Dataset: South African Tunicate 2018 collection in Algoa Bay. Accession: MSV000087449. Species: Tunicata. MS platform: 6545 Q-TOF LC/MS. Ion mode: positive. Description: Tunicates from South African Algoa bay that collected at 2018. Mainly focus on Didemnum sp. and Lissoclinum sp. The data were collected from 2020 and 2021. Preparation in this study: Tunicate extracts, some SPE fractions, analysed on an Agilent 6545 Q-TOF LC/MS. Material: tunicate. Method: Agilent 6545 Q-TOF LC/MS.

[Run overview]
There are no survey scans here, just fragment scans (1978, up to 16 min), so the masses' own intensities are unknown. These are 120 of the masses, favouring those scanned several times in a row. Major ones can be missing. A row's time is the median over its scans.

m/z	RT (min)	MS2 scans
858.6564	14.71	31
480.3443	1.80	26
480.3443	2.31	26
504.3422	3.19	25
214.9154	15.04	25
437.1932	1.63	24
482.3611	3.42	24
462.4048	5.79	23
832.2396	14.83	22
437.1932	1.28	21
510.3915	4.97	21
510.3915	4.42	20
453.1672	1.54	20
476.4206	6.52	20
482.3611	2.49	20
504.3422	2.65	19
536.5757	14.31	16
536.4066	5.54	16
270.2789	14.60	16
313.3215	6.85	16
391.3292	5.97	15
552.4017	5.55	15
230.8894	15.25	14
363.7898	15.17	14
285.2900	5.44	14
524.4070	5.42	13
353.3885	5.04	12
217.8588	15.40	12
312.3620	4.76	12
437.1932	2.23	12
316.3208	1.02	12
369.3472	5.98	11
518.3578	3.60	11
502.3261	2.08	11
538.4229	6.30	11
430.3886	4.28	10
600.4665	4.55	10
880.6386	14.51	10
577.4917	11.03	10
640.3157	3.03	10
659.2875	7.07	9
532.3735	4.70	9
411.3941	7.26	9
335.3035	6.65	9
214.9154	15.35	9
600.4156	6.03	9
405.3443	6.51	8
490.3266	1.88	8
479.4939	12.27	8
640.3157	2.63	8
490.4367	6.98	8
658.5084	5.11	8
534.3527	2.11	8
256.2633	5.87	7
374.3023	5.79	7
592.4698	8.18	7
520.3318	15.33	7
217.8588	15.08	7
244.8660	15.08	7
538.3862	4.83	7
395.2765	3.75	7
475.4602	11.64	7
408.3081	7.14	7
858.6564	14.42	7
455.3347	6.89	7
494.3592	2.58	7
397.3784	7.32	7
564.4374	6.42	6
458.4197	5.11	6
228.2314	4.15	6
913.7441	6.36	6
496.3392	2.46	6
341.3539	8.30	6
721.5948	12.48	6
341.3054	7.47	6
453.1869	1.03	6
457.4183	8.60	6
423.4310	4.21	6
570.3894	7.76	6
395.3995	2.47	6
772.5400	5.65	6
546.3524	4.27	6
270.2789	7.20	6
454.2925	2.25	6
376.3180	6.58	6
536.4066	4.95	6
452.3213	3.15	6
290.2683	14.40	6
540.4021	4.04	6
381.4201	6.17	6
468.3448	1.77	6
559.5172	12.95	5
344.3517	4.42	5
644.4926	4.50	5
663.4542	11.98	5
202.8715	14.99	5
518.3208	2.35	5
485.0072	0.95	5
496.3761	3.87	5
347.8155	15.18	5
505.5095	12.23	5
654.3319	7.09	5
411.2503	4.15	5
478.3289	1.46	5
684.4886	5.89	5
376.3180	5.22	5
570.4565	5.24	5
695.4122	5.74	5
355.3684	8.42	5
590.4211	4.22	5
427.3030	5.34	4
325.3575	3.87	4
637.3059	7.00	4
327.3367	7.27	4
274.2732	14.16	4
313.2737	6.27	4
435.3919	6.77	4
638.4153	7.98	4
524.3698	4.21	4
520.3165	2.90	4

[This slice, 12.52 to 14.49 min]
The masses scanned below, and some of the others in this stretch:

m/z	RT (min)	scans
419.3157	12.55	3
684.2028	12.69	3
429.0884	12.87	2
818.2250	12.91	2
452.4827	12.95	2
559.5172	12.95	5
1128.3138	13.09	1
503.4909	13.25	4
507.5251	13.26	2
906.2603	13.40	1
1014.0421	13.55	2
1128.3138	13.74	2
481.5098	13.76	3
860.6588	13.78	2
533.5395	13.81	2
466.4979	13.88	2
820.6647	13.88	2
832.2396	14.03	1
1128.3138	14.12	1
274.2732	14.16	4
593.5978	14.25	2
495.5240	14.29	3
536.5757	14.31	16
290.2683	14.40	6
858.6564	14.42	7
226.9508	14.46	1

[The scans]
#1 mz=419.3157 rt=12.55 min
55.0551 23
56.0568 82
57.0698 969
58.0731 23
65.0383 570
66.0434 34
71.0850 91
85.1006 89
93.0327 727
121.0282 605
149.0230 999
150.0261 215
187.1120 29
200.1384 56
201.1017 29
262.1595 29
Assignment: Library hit: Diisononyl phthalate; C26H42O4; [M+H]+; CC(C)CCCCCCOC(=O)c1ccccc1C(=O)OCCCCCCC(C)C. No standard was run, so an isomer is possible.
Annotated peaks: m/z 57.0698 C4H9+; m/z 65.0383 C5H5+; m/z 85.1006 C6H13+; m/z 93.0327 C6H5O+; m/z 121.0282 C7H5O2+; m/z 149.0230 C8H5O3+

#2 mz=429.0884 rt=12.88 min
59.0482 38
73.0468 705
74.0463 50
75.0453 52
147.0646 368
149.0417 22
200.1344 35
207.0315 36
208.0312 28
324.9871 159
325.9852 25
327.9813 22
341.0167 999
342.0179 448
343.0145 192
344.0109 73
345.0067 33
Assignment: Likely siloxane background ion.

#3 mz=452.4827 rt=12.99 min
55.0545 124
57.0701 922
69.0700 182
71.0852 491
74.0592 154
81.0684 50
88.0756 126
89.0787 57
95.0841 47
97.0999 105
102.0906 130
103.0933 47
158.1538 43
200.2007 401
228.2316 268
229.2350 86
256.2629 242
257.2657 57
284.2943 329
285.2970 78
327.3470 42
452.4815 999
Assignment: Ion C30H62NO+, likely [M+H]+ of C30H61NO; structure open. Class: Fatty Acyls. This scan alone may not settle the call.
Annotated peaks: m/z 55.0545 C4H7+; m/z 57.0701 C4H9+; m/z 69.0700 C5H9+; m/z 71.0852 C5H11+; m/z 74.0592 C3H8NO+; m/z 88.0756 C4H10NO+; m/z 95.0841 C7H11+; m/z 97.0999 C7H13+; m/z 102.0906 C5H12NO+; m/z 158.1538 C9H20NO+; m/z 200.2007 C12H26NO+; m/z 228.2316 C14H30NO+; m/z 256.2629 C16H34NO+ (C14H28 lost); m/z 284.2943 C18H38NO+ (C12H24 lost); m/z 452.4815 C30H62NO+ precursor
Structure candidates for C30H61NO [M+H]+, most likely first: triacontanamide, CCCCCCCCCCCCCCCCCCCCCCCCCCCCCC(N)=O: 0.47; something else: 0.53

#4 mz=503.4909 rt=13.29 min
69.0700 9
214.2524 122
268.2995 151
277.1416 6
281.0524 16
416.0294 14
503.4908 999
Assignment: Ion formula probably C31H64N2NaO+. This ion alone may not settle the call.
Annotated peaks: m/z 69.0700 C5H9+; m/z 214.2524 C14H32N+; m/z 268.2995 C18H38N+; m/z 503.4908 C31H64N2NaO+ precursor

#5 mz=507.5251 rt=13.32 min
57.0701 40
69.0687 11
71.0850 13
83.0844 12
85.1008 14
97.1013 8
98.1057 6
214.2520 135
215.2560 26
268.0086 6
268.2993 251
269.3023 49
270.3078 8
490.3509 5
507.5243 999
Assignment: The ion is C33H67N2O+.
Annotated peaks: m/z 57.0701 C4H9+; m/z 69.0687 C5H9+; m/z 71.0850 C5H11+; m/z 83.0844 C6H11+; m/z 85.1008 C6H13+; m/z 214.2520 C14H32N+; m/z 268.2993 C18H38N+; m/z 507.5243 C33H67N2O+ precursor

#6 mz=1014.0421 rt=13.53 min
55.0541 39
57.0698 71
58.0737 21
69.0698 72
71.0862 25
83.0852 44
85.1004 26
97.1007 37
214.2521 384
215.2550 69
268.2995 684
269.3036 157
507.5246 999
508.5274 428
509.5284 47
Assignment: Ion C66H133N4O2+, likely [2M+H]+ of C33H66N2O; structure open. This ion alone may not settle the call.
Annotated peaks: m/z 57.0698 C4H9+; m/z 69.0698 C5H9+; m/z 83.0852 C6H11+; m/z 214.2521 C14H32N+; m/z 268.2995 C18H38N+; m/z 507.5246 C33H67N2O+

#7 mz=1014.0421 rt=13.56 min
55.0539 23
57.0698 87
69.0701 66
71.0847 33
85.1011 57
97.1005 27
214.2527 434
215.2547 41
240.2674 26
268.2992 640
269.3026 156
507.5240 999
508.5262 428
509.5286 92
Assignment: Ion C66H133N4O2+, likely [2M+H]+ of C33H66N2O; structure open. This ion alone may not settle the call.
Annotated peaks: m/z 57.0698 C4H9+; m/z 69.0701 C5H9+; m/z 85.1011 C6H13+; m/z 214.2527 C14H32N+; m/z 268.2992 C18H38N+; m/z 507.5240 C33H67N2O+

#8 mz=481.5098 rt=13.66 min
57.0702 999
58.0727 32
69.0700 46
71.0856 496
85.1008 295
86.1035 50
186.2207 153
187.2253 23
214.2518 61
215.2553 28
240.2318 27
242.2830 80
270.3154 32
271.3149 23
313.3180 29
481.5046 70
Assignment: Ion C31H65N2O+, likely [M+H]+ of C31H64N2O; structure open.
Annotated peaks: m/z 57.0702 C4H9+; m/z 69.0700 C5H9+; m/z 71.0856 C5H11+; m/z 85.1008 C6H13+; m/z 186.2207 C12H28N+; m/z 214.2518 C14H32N+; m/z 242.2830 C16H36N+; m/z 481.5046 C31H65N2O+ precursor
Structure candidates for C31H64N2O [M+H]+, most likely first: 1-dodecyl-3-octadecylurea, CCCCCCCCCCCCCCCCCCNC(=O)NCCCCCCCCCCCC: 0.16; CCCCCCCCCCCCCCCCNC(=O)NCCCCCCCCCCCCCC (in silico): 0.08; something else: 0.76

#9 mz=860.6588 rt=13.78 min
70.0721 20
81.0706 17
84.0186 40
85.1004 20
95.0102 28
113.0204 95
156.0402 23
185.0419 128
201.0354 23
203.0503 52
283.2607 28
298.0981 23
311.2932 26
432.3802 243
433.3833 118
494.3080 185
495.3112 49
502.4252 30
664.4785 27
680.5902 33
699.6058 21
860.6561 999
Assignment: Neutral losses: C6H12O6 to 680.5902. Low-mass fragments fit 85.1004 C6H13+.

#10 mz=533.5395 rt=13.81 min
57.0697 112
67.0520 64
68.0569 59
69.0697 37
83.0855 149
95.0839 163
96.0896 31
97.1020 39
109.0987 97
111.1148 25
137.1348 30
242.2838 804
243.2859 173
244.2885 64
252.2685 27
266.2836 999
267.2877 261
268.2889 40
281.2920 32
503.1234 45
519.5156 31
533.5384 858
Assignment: Formula candidates: C35H69N2O+, score 0.25. Low-mass fragments fit 83.0855 C6H11+, 57.0697 C4H9+.

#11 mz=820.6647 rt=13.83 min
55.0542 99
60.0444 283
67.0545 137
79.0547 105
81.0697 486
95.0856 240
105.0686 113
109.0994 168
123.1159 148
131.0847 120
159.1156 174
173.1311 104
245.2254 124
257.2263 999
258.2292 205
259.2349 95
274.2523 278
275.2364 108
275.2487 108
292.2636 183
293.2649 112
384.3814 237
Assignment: Probably HexCer 43:3;O3, C49H91NO9, as [M+H-H2O]+. This scan alone may not settle the call.
Annotated peaks: m/z 55.0542 C4H7+; m/z 60.0444 C2H6NO+; m/z 67.0545 C5H7+; m/z 79.0547 C6H7+; m/z 81.0697 C6H9+; m/z 95.0856 C7H11+; m/z 105.0686 C8H9+; m/z 123.1159 C9H15+; m/z 131.0847 C10H11+; m/z 159.1156 C12H15+; m/z 173.1311 C13H17+; m/z 245.2254 C18H29+; m/z 257.2263 C19H29+; m/z 274.2523 C19H32N+; m/z 275.2364 C19H31O+; m/z 384.3814 C24H50NO2+

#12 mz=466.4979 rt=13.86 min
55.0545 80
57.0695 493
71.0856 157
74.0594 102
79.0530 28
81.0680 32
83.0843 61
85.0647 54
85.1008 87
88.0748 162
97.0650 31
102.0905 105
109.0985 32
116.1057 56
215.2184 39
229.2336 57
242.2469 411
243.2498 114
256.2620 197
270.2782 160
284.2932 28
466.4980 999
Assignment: Ion C31H64NO+, likely [M+H]+ of C31H63NO; structure open.
Annotated peaks: m/z 55.0545 C4H7+; m/z 57.0695 C4H9+; m/z 71.0856 C5H11+; m/z 74.0594 C3H8NO+; m/z 79.0530 C6H7+; m/z 83.0843 C6H11+; m/z 85.0647 C5H9O+; m/z 85.1008 C6H13+; m/z 88.0748 C4H10NO+; m/z 97.0650 C6H9O+; m/z 102.0905 C5H12NO+; m/z 116.1057 C6H14NO+; m/z 242.2469 C15H32NO+; m/z 256.2620 C16H34NO+; m/z 270.2782 C17H36NO+ (C14H28 lost); m/z 284.2932 C18H38NO+ (C13H26 lost); m/z 466.4980 C31H64NO+ precursor
Structure candidates for C31H63NO [M+H]+, most likely first: CCCCCCCCCCCCCCCCNC(=O)CCCCCCCCCCCCCC (in silico): 0.08; hentriacontanamide, CCCCCCCCCCCCCCCCCCCCCCCCCCCCCCC(N)=O: 0.08; CCCCCCCCCCCCCCCNC(=O)CCCCCCCCCCCCCCC (in silico): 0.04; CCCCCCCCCCCCCCCCCCC(=O)NCCCCCCCCCCCC (in silico): 0.04; something else: 0.76

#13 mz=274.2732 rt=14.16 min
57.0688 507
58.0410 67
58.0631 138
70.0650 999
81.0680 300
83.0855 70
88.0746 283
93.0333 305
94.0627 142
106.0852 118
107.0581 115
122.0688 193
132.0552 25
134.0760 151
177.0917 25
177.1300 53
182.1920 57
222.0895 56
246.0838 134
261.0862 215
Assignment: Ion C16H36NO2+, likely [M+H]+ of C16H35NO2; structure open.
Annotated peaks: m/z 57.0688 C4H9+; m/z 70.0650 C4H8N+; m/z 83.0855 C6H11+; m/z 88.0746 C4H10NO+ (C12H26O lost); m/z 106.0852 C4H12NO2+ (C12H24 lost)
Structure candidates, most likely first: Lauryldiethanolamine, CCCCCCCCCCCCN(CCO)CCO as [M+H]+: 0.43; Palmitic acid, CCCCCCCCCCCCCCCC(=O)O as [M+NH4]+: 0.11; something else: 0.46

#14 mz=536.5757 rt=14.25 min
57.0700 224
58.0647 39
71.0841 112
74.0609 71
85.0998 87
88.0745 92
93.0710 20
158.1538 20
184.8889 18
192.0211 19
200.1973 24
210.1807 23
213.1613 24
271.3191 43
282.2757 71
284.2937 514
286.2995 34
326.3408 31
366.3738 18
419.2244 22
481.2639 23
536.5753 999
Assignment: Ion C36H74NO+, likely [M+H]+ of C36H73NO; structure open. This scan alone may not settle the call.
Annotated peaks: m/z 57.0700 C4H9+; m/z 58.0647 C3H8N+; m/z 85.0998 C6H13+; m/z 88.0745 C4H10NO+; m/z 284.2937 C18H38NO+; m/z 326.3408 C21H44NO+; m/z 536.5753 C36H74NO+ precursor
Structure candidates for C36H73NO [M+H]+, most likely first: N-octadecyloctadecanamide, CCCCCCCCCCCCCCCCCCNC(=O)CCCCCCCCCCCCCCCCC: 0.31; something else: 0.69

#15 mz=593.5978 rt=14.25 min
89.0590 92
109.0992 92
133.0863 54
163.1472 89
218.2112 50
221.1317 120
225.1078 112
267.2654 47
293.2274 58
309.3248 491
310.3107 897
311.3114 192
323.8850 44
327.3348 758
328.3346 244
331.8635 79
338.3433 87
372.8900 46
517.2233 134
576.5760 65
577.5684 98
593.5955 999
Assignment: Ion formula probably C38H77N2O2+. This scan alone may not settle the call.

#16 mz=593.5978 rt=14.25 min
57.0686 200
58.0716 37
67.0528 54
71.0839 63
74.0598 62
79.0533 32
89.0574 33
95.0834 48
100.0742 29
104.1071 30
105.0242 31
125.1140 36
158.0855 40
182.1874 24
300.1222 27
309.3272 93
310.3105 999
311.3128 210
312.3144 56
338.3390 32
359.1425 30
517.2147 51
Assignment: Ion C38H77N2O2+, likely [M+H]+ of C38H76N2O2; structure open. Class: Fatty Acyls.
Annotated peaks: m/z 74.0598 C3H8NO+; m/z 310.3105 C20H40NO+
Structure candidates for C38H76N2O2 [M+H]+, most likely first: CCCCCCCCCCCCCCCCCC(=O)NCCNC(=O)CCCCCCCCCCCCCCCCC: 0.38; CC(C)CCCCCCCCCCCCCCC(=O)NCCNC(=O)CCCCCCCCCCCCCCC(C)C: 0.06; N,N'-dihexadecylhexanediamide, CCCCCCCCCCCCCCCCNC(=O)CCCCC(=O)NCCCCCCCCCCCCCCCC: 0.05; something else: 0.51

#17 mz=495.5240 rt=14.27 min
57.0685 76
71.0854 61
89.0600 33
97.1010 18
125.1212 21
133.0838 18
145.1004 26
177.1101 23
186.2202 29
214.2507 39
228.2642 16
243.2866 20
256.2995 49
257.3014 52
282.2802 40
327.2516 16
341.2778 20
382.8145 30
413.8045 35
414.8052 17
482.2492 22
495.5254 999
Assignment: Ion formula probably C32H67N2O+. This scan alone may not settle the call.

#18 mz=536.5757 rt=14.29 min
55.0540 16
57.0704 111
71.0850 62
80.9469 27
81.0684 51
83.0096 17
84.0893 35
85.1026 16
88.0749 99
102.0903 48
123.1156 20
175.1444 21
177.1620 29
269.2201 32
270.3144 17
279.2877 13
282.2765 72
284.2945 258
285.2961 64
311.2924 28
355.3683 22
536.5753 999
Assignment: Ion C36H74NO+, likely [M+H]+ of C36H73NO; structure open. Class: Fatty Acyls.
Annotated peaks: m/z 55.0540 C4H7+; m/z 57.0704 C4H9+; m/z 71.0850 C5H11+; m/z 88.0749 C4H10NO+; m/z 102.0903 C5H12NO+; m/z 123.1156 C9H15+; m/z 177.1620 C13H21+; m/z 270.3144 C18H40N+; m/z 282.2765 C18H36NO+; m/z 284.2945 C18H38NO+; m/z 536.5753 C36H74NO+ precursor

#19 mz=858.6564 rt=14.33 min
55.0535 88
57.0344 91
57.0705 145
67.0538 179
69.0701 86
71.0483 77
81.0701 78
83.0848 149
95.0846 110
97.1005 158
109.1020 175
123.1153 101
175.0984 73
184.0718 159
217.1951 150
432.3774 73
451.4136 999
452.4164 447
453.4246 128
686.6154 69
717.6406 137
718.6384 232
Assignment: The ion is C48H93NO9P+.
Annotated peaks: m/z 55.0535 C4H7+; m/z 57.0705 C4H9+; m/z 67.0538 C5H7+; m/z 69.0701 C5H9+; m/z 71.0483 C4H7O+; m/z 81.0701 C6H9+; m/z 83.0848 C6H11+; m/z 95.0846 C7H11+; m/z 97.1005 C7H13+; m/z 123.1153 C9H15+; m/z 184.0718 C5H15NO4P+; m/z 217.1951 C16H25+; m/z 451.4136 C29H55O3+; m/z 686.6154 C41H85NO4P+ (C7H8O5 lost); m/z 718.6384 C46H87O3P+•

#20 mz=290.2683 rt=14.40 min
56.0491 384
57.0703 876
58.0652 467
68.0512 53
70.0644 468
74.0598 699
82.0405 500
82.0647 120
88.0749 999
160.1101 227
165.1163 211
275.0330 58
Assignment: The ion is C16H36NO3+.
Annotated peaks: m/z 56.0491 C3H6N+; m/z 57.0703 C4H9+; m/z 58.0652 C3H8N+; m/z 70.0644 C4H8N+; m/z 74.0598 C3H8NO+; m/z 82.0647 C5H8N+; m/z 88.0749 C4H10NO+

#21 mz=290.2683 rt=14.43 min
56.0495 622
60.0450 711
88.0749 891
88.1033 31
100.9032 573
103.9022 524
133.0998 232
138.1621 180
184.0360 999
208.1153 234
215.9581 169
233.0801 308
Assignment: The ion is C16H36NO3+. This scan alone may not settle the call. Some main peaks are unassigned, so the spectrum may be mixed.

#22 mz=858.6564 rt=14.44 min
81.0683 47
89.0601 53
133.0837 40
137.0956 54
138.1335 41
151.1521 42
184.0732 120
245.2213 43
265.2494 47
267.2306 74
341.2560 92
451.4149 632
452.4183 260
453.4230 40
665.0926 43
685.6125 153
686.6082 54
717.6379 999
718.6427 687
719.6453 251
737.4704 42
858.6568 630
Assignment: Ion formula probably C48H93NO9P+.
Annotated peaks: m/z 137.0956 C9H13O+; m/z 184.0732 C5H15NO4P+; m/z 267.2306 C17H31O2+; m/z 451.4149 C32H53N+•; m/z 685.6125 C45H81O4+; m/z 717.6379 C46H85O5+ (C2H8NO4P lost); m/z 718.6427 C42H89NO5P+ (C6H4O4 lost); m/z 858.6568 C48H93NO9P+ precursor

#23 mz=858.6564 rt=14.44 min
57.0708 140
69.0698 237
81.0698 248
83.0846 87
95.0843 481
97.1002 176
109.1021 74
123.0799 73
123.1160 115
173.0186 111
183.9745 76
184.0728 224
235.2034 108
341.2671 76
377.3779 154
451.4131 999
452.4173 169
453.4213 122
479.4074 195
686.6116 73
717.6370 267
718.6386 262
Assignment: Ion formula probably C48H93NO9P+. Class: Glycerophospholipids.
Annotated peaks: m/z 69.0698 C5H9+; m/z 81.0698 C6H9+; m/z 83.0846 C6H11+; m/z 95.0843 C7H11+; m/z 97.1002 C7H13+; m/z 123.0799 C8H11O+; m/z 123.1160 C9H15+; m/z 184.0728 C5H15NO4P+; m/z 341.2671 C20H37O4+; m/z 377.3779 C26H49O+; m/z 451.4131 C29H55O3+; m/z 479.4074 C30H55O4+; m/z 717.6370 C46H85O5+ (C2H8NO4P lost); m/z 718.6386 C46H87O3P+•

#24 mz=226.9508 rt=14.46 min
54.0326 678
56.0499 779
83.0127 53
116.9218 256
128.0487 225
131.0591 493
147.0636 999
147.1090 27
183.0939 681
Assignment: Unknown.

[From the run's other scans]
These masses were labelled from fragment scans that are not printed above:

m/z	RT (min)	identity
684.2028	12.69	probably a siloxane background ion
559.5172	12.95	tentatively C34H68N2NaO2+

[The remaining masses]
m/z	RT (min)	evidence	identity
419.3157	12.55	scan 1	putatively Diisononyl phthalate or an isomer, C26H42O4 [M+H]+, usually a lab contaminant
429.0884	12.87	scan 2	probably a siloxane background ion
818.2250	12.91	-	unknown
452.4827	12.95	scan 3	probably C30H61NO [M+H]+
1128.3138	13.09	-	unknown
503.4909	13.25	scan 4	tentatively C31H64N2NaO+
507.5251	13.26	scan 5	C33H67N2O+
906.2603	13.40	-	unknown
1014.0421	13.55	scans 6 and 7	probably C33H66N2O [2M+H]+
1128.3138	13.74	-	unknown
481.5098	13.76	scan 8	probably C31H64N2O [M+H]+
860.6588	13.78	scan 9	unknown
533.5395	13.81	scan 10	unknown
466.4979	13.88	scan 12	probably C31H63NO [M+H]+
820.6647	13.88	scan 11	likely HexCer 43:3;O3, C49H91NO9 [M+H-H2O]+
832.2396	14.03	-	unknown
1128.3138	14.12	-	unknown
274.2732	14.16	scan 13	probably C16H35NO2 [M+H]+
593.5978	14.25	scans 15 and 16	probably C38H76N2O2 [M+H]+
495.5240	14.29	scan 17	tentatively C32H67N2O+
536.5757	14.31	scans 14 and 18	probably C36H73NO [M+H]+
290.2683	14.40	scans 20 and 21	C16H36NO3+
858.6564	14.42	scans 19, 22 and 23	C48H93NO9P+
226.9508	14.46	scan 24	unknown